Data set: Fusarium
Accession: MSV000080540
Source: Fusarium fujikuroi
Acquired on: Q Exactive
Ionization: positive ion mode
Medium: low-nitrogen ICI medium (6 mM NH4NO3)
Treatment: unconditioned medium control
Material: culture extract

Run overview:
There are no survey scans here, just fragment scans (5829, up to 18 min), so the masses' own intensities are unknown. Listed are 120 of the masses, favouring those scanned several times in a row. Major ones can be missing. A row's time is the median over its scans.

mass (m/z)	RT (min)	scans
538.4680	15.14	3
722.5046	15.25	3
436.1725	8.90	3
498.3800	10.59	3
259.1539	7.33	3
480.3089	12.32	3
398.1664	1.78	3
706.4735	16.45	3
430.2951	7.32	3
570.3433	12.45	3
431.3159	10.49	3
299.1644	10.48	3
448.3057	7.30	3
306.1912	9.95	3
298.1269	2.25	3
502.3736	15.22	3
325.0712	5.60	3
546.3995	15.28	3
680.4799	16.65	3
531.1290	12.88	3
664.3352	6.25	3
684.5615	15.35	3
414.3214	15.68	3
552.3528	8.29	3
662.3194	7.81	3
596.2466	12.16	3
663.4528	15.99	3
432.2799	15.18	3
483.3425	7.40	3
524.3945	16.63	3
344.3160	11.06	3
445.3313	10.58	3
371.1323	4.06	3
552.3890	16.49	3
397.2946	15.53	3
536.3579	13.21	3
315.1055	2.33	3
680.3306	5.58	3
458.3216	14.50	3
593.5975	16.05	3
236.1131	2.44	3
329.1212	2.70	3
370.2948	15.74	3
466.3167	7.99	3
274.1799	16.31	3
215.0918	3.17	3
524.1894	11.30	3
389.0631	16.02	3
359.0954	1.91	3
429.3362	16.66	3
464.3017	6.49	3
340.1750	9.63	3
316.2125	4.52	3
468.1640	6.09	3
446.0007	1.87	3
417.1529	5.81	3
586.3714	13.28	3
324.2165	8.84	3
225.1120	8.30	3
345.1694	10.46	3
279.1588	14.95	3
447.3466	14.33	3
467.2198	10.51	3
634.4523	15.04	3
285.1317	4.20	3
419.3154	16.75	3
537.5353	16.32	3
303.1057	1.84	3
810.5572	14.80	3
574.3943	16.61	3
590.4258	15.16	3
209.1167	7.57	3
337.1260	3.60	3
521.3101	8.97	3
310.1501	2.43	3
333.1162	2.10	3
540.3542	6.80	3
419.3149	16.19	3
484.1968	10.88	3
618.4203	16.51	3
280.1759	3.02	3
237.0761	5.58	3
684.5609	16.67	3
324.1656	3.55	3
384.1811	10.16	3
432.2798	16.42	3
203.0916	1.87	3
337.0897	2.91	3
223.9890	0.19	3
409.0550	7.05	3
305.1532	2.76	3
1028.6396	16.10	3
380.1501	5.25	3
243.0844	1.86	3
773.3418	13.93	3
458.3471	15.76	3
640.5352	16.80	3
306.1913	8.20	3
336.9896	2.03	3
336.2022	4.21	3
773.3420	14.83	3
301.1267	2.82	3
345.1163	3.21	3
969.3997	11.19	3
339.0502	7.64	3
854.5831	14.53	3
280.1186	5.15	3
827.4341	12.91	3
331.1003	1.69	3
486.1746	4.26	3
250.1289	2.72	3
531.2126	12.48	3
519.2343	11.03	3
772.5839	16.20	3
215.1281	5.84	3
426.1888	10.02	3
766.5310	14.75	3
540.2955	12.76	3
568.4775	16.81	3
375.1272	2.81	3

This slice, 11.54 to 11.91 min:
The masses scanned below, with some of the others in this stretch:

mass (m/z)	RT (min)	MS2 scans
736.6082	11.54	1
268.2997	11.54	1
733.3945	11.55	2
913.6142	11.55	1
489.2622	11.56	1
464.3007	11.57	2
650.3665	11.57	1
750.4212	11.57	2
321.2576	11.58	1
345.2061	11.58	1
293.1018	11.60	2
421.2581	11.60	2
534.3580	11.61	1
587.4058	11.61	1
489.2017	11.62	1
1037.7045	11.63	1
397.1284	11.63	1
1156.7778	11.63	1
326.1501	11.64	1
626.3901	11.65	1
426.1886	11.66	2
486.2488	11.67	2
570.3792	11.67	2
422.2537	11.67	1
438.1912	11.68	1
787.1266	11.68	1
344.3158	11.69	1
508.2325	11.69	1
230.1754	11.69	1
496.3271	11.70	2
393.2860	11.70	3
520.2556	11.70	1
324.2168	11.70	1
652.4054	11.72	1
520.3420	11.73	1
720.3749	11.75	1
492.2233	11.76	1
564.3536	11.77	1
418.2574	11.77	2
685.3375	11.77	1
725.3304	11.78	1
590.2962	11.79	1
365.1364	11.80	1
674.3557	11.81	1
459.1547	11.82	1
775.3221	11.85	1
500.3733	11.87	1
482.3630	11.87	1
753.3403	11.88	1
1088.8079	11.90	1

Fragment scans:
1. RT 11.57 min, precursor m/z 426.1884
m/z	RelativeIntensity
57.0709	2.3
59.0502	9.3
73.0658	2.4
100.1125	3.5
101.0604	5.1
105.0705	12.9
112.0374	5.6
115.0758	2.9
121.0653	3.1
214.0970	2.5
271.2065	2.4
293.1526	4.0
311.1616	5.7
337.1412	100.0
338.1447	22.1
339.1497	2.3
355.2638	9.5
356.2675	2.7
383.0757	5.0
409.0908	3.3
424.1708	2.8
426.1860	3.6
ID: C22H29NNaO6+; most likely C22H29NO6 as [M+Na]+. No structure assigned.
Fragment ions: 59.0502 = C3H7O+; 101.0604 = C5H9O2+; 105.0705 = C8H9+; 112.0374 = C3H7NNaO2+; 293.1526 = C18H22NaO2+ (C4H7NO4 lost); 311.1616 = C18H24NaO3+ (C4H5NO3 lost); 337.1412 = C19H22NaO4+ (C3H7NO2 lost); 426.1860 = C22H29NNaO6+ precursor

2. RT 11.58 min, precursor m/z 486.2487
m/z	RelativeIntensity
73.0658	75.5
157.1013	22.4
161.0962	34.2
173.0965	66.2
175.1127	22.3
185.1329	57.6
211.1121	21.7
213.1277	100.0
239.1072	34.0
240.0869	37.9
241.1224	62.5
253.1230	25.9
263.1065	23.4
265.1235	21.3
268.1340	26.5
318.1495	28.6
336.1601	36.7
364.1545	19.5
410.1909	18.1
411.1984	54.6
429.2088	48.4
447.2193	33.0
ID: C27H36NO7+; most likely C27H35NO7 as [M+H]+. No structure assigned. A better scan would help confirm this.
Fragment ions: 73.0658 = C4H9O+; 157.1013 = C12H13+; 161.0962 = C11H13O+; 173.0965 = C12H13O+; 175.1127 = C12H15O+; 185.1329 = C14H17+; 211.1121 = C15H15O+; 213.1277 = C15H17O+; 239.1072 = C16H15O2+; 240.0869 = C11H14NO5+; 241.1224 = C16H17O2+; 253.1230 = C17H17O2+; 263.1065 = C18H15O2+; 265.1235 = C18H17O2+; 268.1340 = C17H18NO2+; 336.1601 = C21H22NO3+ (C6H14O4 lost); 364.1545 = C19H24O7+•

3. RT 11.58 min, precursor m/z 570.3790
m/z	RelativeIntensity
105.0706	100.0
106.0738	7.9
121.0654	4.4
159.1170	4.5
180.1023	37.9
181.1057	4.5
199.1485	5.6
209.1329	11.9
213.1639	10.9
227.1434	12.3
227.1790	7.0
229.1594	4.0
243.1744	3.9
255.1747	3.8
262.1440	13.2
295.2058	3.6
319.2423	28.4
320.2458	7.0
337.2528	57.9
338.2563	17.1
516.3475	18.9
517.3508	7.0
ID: Tentatively COC(=O)C(Cc1ccccc1)NC(=O)CCC(C)C1CCC2C3C(O)CC4CC(O)CCC4(C)C3CC(O)C12C or a related isomer (C34H51NO6, [M+H]+).
Fragment ions: 105.0706 = C8H9+; 121.0654 = C8H9O+; 159.1170 = C12H15+; 180.1023 = C10H14NO2+; 199.1485 = C15H19+; 209.1329 = C16H17+; 213.1639 = C16H21+; 227.1434 = C16H19O+; 227.1790 = C17H23+; 229.1594 = C16H21O+; 262.1440 = C15H20NO3+; 319.2423 = C24H31+; 337.2528 = C24H33O+; 516.3475 = C34H46NO3+ (3 H2O lost)
Ranked candidates for C34H51NO6 [M+H]+: COC(=O)C(Cc1ccccc1)NC(=O)CCC(C)C1CCC2C3C(O)CC4CC(O)CCC4(C)C3CC(O)C12C (0.14); CC(CCC(=O)NCC(=O)OCCc1ccccc1)C1CCC2C3C(O)CC4CC(O)CCC4(C)C3CC(O)C12C (in silico) (0.07); something else (0.79)

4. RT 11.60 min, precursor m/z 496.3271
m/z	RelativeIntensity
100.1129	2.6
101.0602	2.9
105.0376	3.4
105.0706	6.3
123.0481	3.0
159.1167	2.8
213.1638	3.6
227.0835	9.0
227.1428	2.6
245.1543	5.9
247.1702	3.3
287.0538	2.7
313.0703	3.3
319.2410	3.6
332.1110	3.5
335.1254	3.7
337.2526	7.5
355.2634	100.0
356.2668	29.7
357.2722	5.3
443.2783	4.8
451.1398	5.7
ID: Best ion formula, uncertain: C27H46NO7+. Another ion of the same compound would help confirm this.
Fragment ions: 105.0706 = C8H9+; 245.1543 = C16H21O2+; 337.2526 = C24H33O+; 355.2634 = C24H35O2+

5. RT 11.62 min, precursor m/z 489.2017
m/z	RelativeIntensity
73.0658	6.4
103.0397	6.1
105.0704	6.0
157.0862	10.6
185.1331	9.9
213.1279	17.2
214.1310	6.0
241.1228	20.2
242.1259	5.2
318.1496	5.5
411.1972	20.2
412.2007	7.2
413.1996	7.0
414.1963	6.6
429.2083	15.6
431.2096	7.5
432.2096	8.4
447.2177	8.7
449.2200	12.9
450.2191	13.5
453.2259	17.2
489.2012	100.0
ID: Precursor loses HCl to 453.2259. Small ions: 105.0704 C8H9+, 103.0397 C4H7O3+, 73.0658 C4H9O+. No confident formula. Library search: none.

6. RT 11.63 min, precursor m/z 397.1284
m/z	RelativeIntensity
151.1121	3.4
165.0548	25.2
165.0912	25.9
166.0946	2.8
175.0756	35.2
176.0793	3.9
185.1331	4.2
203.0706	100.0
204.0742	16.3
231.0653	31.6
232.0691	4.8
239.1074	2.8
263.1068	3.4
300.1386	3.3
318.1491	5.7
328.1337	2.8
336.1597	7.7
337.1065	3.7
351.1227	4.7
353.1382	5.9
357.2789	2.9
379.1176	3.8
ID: The ion is C22H21O7+.
Fragment ions: 165.0548 = C9H9O3+; 165.0912 = C10H13O2+; 175.0756 = C11H11O2+; 185.1331 = C14H17+; 203.0706 = C12H11O3+ (C10H10O4 lost); 231.0653 = C13H11O4+ (C9H10O3 lost); 351.1227 = C21H19O5+ (CH2O2 lost); 353.1382 = C21H21O5+ (CO2 lost)

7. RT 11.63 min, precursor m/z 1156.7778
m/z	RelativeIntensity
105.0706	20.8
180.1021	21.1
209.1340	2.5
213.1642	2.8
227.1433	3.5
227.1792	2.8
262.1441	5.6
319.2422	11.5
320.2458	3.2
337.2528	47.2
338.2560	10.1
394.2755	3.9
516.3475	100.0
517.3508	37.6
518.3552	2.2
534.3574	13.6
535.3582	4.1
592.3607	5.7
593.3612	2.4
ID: Elutes with scan 3, and together they fit one molecule, C34H51NO6, as [M+H]+ there and [2M+NH4]+ here. The ion is then C68H106N3O12+.
Fragment ions: 105.0706 = C8H9+; 180.1021 = C10H14NO2+; 262.1441 = C15H20NO3+; 319.2422 = C24H31+; 337.2528 = C24H33O+

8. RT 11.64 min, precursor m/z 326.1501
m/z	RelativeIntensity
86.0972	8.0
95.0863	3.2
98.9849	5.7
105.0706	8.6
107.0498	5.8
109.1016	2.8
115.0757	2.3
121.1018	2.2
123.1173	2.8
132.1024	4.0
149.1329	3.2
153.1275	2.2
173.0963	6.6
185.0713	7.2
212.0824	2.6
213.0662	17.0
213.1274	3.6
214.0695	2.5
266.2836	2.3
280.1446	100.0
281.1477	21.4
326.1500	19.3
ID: C18H20N3O3+; most likely C18H19N3O3 as [M+H]+. No structure assigned.
Fragment ions: 86.0972 = C5H12N+; 105.0706 = C8H9+; 107.0498 = C7H7O+; 173.0963 = C12H13O+ (C6H7N3O2 lost); 185.0713 = C11H9N2O+ (C7H11NO2 lost); 213.0662 = C12H9N2O2+ (C6H11NO lost); 280.1446 = C17H18N3O+ (CH2O2 lost); 326.1500 = C18H20N3O3+ precursor
Ranked candidates for C18H19N3O3 [M+H]+: CCC(C)C(NC(=O)c1cc2c(cn1)[nH]c1ccccc12)C(=O)O (0.14); something else (0.86)

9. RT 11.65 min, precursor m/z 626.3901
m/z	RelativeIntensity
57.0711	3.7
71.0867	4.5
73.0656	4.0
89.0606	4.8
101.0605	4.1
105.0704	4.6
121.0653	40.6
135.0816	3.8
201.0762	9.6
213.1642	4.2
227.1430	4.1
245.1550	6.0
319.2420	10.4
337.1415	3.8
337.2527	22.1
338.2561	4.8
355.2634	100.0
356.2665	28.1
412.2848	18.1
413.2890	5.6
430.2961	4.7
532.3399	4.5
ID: Best ion formula, uncertain: C33H56NO10+. Another ion of the same compound would help confirm this.
Fragment ions: 71.0867 = C5H11+; 73.0656 = C4H9O+; 89.0606 = C4H9O2+; 101.0605 = C5H9O2+; 105.0704 = C8H9+; 121.0653 = C8H9O+; 201.0762 = C9H13O5+; 213.1642 = C16H21+; 227.1430 = C16H19O+; 245.1550 = C16H21O2+; 319.2420 = C24H31+; 337.2527 = C24H33O+; 355.2634 = C24H35O2+; 412.2848 = C23H40O6+•; 430.2961 = C26H40NO4+ (C7H16O6 lost)

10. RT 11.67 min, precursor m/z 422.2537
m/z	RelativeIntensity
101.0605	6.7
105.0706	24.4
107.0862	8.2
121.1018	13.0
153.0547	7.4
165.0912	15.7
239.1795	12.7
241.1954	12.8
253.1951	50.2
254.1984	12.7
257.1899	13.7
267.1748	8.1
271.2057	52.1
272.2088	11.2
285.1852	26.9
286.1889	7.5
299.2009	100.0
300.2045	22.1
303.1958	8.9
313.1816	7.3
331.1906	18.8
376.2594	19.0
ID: C23H36NO6+; most likely C23H32O6 as [M+NH4]+. No structure assigned.
Fragment ions: 101.0605 = C5H9O2+; 105.0706 = C8H9+; 107.0862 = C8H11+; 121.1018 = C9H13+; 153.0547 = C8H9O3+; 165.0912 = C10H13O2+; 239.1795 = C18H23+ (C5H13NO6 lost); 241.1954 = C18H25+ (C5H11NO6 lost); 253.1951 = C19H25+ (C4H11NO6 lost); 257.1899 = C18H25O+ (C5H11NO5 lost); 271.2057 = C19H27O+ (C4H9NO5 lost); 285.1852 = C19H25O2+ (C4H11NO4 lost); 299.2009 = C20H27O2+ (C3H9NO4 lost); 303.1958 = C19H27O3+ (C4H9NO3 lost); 313.1816 = C20H25O3+; 331.1906 = C20H27O4+ (C3H9NO2 lost)

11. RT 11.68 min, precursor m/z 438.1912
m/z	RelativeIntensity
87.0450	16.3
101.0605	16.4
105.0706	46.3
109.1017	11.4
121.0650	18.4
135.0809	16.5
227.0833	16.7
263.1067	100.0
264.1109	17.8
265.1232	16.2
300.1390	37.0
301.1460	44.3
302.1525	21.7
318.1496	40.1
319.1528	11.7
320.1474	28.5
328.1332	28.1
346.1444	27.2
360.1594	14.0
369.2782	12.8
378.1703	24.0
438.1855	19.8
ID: C25H28NO6+; most likely C25H27NO6 as [M+H]+. No structure assigned.
Fragment ions: 87.0450 = C4H7O2+; 101.0605 = C5H9O2+; 105.0706 = C8H9+; 109.1017 = C8H13+; 121.0650 = C8H9O+; 135.0809 = C9H11O+; 263.1067 = C18H15O2+ (C7H13NO4 lost); 265.1232 = C18H17O2+ (C7H11NO4 lost); 300.1390 = C21H18NO+ (C4H10O5 lost); 301.1460 = C21H19NO+•; 302.1525 = C18H22O4+•; 318.1496 = C21H20NO2+ (C4H8O4 lost); 328.1332 = C22H18NO2+; 346.1444 = C22H20NO3+ (C3H8O3 lost); 360.1594 = C23H22NO3+ (C2H6O3 lost); 378.1703 = C23H24NO4+ (C2H4O2 lost)

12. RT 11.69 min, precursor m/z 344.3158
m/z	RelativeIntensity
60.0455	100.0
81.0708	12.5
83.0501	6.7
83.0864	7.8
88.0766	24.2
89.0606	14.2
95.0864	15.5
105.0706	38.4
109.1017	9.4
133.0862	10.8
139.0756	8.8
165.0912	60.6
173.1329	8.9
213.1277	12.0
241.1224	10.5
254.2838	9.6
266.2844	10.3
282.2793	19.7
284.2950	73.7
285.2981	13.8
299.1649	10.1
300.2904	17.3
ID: C20H42NO3+; most likely C20H41NO3 as [M+H]+. No structure assigned.
Fragment ions: 60.0455 = C2H6NO+; 81.0708 = C6H9+; 83.0501 = C5H7O+; 83.0864 = C6H11+; 88.0766 = C4H10NO+; 95.0864 = C7H11+; 105.0706 = C8H9+; 109.1017 = C8H13+; 139.0756 = C8H11O2+; 173.1329 = C13H17+; 254.2838 = C17H36N+ (C3H6O3 lost); 266.2844 = C18H36N+ (C2H6O3 lost); 282.2793 = C18H36NO+ (C2H6O2 lost); 284.2950 = C18H38NO+ (C2H4O2 lost); 300.2904 = C18H38NO2+ (C2H4O lost)

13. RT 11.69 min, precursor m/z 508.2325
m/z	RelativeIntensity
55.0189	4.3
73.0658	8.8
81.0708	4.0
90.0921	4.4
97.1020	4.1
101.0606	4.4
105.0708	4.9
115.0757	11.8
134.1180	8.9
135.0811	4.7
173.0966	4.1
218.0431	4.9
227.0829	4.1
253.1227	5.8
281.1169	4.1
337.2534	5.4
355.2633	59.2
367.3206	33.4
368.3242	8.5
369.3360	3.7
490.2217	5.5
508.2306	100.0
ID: Small ions: 135.0811 C9H11O+, 134.1180 C6H16NO2+, 115.0757 C6H11O2+, 105.0708 C8H9+, 101.0606 C5H9O2+, 97.1020 C7H13+, 90.0921 C4H12NO+, 81.0708 C6H9+. No confident formula. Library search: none.

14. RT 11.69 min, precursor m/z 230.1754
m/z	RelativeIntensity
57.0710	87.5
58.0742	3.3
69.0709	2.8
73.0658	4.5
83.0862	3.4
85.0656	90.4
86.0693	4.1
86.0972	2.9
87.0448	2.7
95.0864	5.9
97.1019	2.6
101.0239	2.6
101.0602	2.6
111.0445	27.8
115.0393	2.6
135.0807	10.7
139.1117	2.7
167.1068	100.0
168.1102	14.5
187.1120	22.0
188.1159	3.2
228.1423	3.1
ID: C12H24NO3+; most likely C12H20O3 as [M+NH4]+. No structure assigned.
Fragment ions: 57.0710 = C4H9+ (C8H15NO3 lost); 73.0658 = C4H9O+ (C8H15NO2 lost); 85.0656 = C5H9O+ (C7H15NO2 lost); 95.0864 = C7H11+ (C5H13NO3 lost); 111.0445 = C6H7O2+; 135.0807 = C9H11O+; 167.1068 = C10H15O2+

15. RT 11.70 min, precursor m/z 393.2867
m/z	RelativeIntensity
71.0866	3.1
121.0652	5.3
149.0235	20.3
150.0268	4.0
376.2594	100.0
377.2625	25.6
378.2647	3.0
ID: Best ion formula, uncertain: C21H37N4O3+.
Fragment ions: 121.0652 = C8H9O+; 149.0235 = C8H5O3+; 376.2594 = C21H34N3O3+ (NH3 lost)
Ranked candidates for C21H33N3O3 [M+NH4]+: CC(C)(C)C(=O)Nc1cc(NC(=O)C(C)(C)C)cc(NC(=O)C(C)(C)C)c1 (0.25); something else (0.75)

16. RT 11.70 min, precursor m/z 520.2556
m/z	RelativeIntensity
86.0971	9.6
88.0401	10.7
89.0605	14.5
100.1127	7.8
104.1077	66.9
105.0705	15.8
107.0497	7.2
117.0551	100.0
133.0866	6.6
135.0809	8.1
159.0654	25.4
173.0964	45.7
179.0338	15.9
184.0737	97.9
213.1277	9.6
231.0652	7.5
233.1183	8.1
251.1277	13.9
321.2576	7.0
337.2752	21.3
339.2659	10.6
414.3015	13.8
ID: Small ions: 135.0809 C9H11O+, 133.0866 C6H13O3+, 117.0551 C5H9O3+, 107.0497 C7H7O+, 105.0705 C8H9+, 104.1077 C5H14NO+, 100.1127 C6H14N+, 89.0605 C4H9O2+, 88.0401 C3H6NO2+, 86.0971 C5H12N+. Tentative formulas, best first: C27H38NO9+ 0.26. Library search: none.

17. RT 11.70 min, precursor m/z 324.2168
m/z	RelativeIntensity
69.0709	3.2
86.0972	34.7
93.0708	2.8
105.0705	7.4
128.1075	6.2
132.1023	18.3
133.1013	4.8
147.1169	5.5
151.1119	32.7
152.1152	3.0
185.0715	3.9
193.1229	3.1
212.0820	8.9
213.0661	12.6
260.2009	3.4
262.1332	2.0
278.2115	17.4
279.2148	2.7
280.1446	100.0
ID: The ion is C18H30NO4+. Some main peaks are unassigned, so the spectrum may be mixed.

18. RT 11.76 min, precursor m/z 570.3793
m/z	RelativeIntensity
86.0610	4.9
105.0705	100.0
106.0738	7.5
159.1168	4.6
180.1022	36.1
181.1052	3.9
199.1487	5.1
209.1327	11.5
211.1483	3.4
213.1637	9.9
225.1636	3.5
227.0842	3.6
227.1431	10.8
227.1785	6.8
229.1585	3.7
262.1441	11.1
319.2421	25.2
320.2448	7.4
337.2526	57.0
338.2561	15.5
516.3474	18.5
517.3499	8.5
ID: Tentatively COC(=O)C(Cc1ccccc1)NC(=O)CCC(C)C1CCC2C3C(O)CC4CC(O)CCC4(C)C3CC(O)C12C or a related isomer (C34H51NO6, [M+H]+).
Fragment ions: 86.0610 = C4H8NO+; 105.0705 = C8H9+; 159.1168 = C12H15+; 180.1022 = C10H14NO2+; 199.1487 = C15H19+; 209.1327 = C16H17+; 213.1637 = C16H21+; 227.1431 = C16H19O+; 262.1441 = C15H20NO3+; 319.2421 = C24H31+; 337.2526 = C24H33O+; 516.3474 = C34H46NO3+ (3 H2O lost)
Ranked candidates for C34H51NO6 [M+H]+: COC(=O)C(Cc1ccccc1)NC(=O)CCC(C)C1CCC2C3C(O)CC4CC(O)CCC4(C)C3CC(O)C12C (0.14); CC(CCC(=O)NCC(=O)OCCc1ccccc1)C1CCC2C3C(O)CC4CC(O)CCC4(C)C3CC(O)C12C (in silico) (0.07); something else (0.79)

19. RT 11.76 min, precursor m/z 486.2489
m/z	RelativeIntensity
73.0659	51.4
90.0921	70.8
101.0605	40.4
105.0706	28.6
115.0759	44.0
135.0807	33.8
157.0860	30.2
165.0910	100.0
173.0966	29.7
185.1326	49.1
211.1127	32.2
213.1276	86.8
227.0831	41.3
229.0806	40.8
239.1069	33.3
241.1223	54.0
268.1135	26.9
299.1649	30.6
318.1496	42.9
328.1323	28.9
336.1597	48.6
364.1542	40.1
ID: C27H36NO7+; most likely C27H35NO7 as [M+H]+. No structure assigned. A better scan would help confirm this.
Fragment ions: 73.0659 = C4H9O+; 90.0921 = C4H12NO+; 101.0605 = C5H9O2+; 105.0706 = C8H9+; 115.0759 = C6H11O2+; 135.0807 = C9H11O+; 157.0860 = C8H13O3+; 165.0910 = C10H13O2+; 173.0966 = C12H13O+; 185.1326 = C14H17+; 211.1127 = C15H15O+; 213.1276 = C15H17O+; 239.1069 = C16H15O2+; 241.1223 = C16H17O2+; 299.1649 = C19H23O3+ (C8H13NO4 lost); 328.1323 = C19H20O5+•; 336.1597 = C21H22NO3+ (C6H14O4 lost); 364.1542 = C19H24O7+•

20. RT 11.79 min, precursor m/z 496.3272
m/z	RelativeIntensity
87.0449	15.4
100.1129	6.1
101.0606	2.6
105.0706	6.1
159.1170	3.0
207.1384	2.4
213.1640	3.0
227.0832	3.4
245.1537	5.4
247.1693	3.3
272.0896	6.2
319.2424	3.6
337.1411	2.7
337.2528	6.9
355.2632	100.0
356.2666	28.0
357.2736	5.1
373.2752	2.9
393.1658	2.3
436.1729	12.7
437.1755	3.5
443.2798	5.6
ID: Tentatively CC(=O)C(=O)OC1CCC2(C)C(C1)CC(O)C1C2CC(O)C2(C)C(C(C)CCC(=O)O)CCC12 or a related isomer (C27H42O7, [M+NH4]+). Class: Steroids and steroid derivatives.
Fragment ions: 87.0449 = C4H7O2+; 105.0706 = C8H9+; 245.1537 = C16H21O2+; 337.2528 = C24H33O+; 355.2632 = C24H35O2+; 443.2798 = C27H39O5+ (2 H2O + NH3 lost)
Ranked candidates for C27H42O7 [M+NH4]+: CC(=O)C(=O)OC1CCC2(C)C(C1)CC(O)C1C2CC(O)C2(C)C(C(C)CCC(=O)O)CCC12 (0.36); COC(=O)CCC(C)C1CCC2C3C(OC=O)CC4CC(O)CCC4(C)C3CC(OC=O)C12C (0.03); something else (0.61)

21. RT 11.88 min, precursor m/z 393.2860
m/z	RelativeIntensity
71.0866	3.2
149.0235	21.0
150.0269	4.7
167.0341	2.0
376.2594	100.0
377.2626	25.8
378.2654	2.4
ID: Best ion formula, uncertain: C21H37N4O3+.
Fragment ions: 149.0235 = C8H5O3+; 376.2594 = C21H34N3O3+ (NH3 lost)
Ranked candidates for C21H33N3O3 [M+NH4]+: CC(C)(C)C(=O)Nc1cc(NC(=O)C(C)(C)C)cc(NC(=O)C(C)(C)C)c1 (0.25); something else (0.75)

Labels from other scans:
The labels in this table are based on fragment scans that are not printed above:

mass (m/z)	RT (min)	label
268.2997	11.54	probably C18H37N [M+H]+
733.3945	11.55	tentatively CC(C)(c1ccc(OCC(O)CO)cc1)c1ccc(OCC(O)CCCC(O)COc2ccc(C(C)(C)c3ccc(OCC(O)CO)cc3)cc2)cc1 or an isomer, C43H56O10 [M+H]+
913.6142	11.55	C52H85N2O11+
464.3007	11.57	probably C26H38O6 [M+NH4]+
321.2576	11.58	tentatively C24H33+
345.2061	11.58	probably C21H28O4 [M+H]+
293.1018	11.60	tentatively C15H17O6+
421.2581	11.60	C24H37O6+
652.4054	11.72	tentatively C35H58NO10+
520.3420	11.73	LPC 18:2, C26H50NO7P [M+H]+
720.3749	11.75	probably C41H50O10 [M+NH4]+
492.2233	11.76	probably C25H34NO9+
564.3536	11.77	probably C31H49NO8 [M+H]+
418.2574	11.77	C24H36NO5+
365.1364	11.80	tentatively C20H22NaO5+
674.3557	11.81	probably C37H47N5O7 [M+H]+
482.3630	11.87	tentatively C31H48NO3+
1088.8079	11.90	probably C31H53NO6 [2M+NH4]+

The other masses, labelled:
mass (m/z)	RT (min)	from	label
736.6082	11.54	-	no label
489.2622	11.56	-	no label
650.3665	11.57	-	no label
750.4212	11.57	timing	probably [M+NH4]+ of the molecule that gives 733.3945 (C43H56O10)
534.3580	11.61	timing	probably [M+H-2H2O]+ of the molecule that gives 570.3792 (C34H51NO6)
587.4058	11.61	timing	probably [M+NH4]+ of the molecule that gives 570.3792 (C34H51NO6)
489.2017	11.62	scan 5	no label
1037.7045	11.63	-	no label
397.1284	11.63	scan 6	C22H21O7+
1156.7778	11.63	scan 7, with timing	probably [2M+NH4]+ of the molecule that gives 570.3792 (C34H51NO6)
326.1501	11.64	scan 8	probably C18H19N3O3 [M+H]+
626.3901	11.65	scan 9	tentatively C33H56NO10+
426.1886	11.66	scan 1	probably C22H29NO6 [M+Na]+
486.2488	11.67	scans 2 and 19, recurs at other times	probably C27H35NO7 [M+H]+ (perhaps background, or a peak's tail)
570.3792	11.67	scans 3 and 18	tentatively COC(=O)C(Cc1ccccc1)NC(=O)CCC(C)C1CCC2C3C(O)CC4CC(O)CCC4(C)C3CC(O)C12C or an isomer, C34H51NO6 [M+H]+
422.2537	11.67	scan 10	probably C23H32O6 [M+NH4]+
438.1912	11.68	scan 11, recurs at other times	probably C25H27NO6 [M+H]+ (perhaps background, or a peak's tail)
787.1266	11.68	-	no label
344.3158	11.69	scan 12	probably C20H41NO3 [M+H]+
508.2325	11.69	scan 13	no label
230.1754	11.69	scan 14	probably C12H20O3 [M+NH4]+
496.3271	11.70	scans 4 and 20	tentatively CC(=O)C(=O)OC1CCC2(C)C(C1)CC(O)C1C2CC(O)C2(C)C(C(C)CCC(=O)O)CCC12 or an isomer, C27H42O7 [M+NH4]+
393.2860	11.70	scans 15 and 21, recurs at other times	tentatively C21H37N4O3+ (perhaps background, or a peak's tail)
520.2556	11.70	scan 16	no label
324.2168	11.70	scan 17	probably C18H30NO4+ (the spectrum may be mixed)
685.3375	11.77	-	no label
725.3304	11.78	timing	probably [M+Na]+ of the molecule that gives 720.3749 (C41H50O10)
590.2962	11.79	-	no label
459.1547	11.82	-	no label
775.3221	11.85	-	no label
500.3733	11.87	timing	probably [M+H-2H2O]+ of the molecule that gives 1088.8079 (C31H53NO6)
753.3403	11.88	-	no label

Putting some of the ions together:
- At 11.55 min, 2 masses probably come from one molecule, tentatively CC(C)(c1ccc(OCC(O)CO)cc1)c1ccc(OCC(O)CCCC(O)COc2ccc(C(C)(C)c3ccc(OCC(O)CO)cc3)cc2)cc1 or an isomer (C43H56O10): 733.3945 [M+H]+ and 750.4212 [M+NH4]+.
- At 11.67 min, 4 masses probably come from one molecule, tentatively COC(=O)C(Cc1ccccc1)NC(=O)CCC(C)C1CCC2C3C(O)CC4CC(O)CCC4(C)C3CC(O)C12C or an isomer (C34H51NO6): 570.3792 [M+H]+, 587.4058 [M+NH4]+, 534.3580 [M+H-2H2O]+ and 1156.7778 [2M+NH4]+.
- At 11.75 min, 2 masses probably come from one molecule, C41H50O10: 720.3749 [M+NH4]+ and 725.3304 [M+Na]+.
- At 11.90 min, 2 masses probably come from one molecule, C31H53NO6: 1088.8079 [2M+NH4]+ and 500.3733 [M+H-2H2O]+.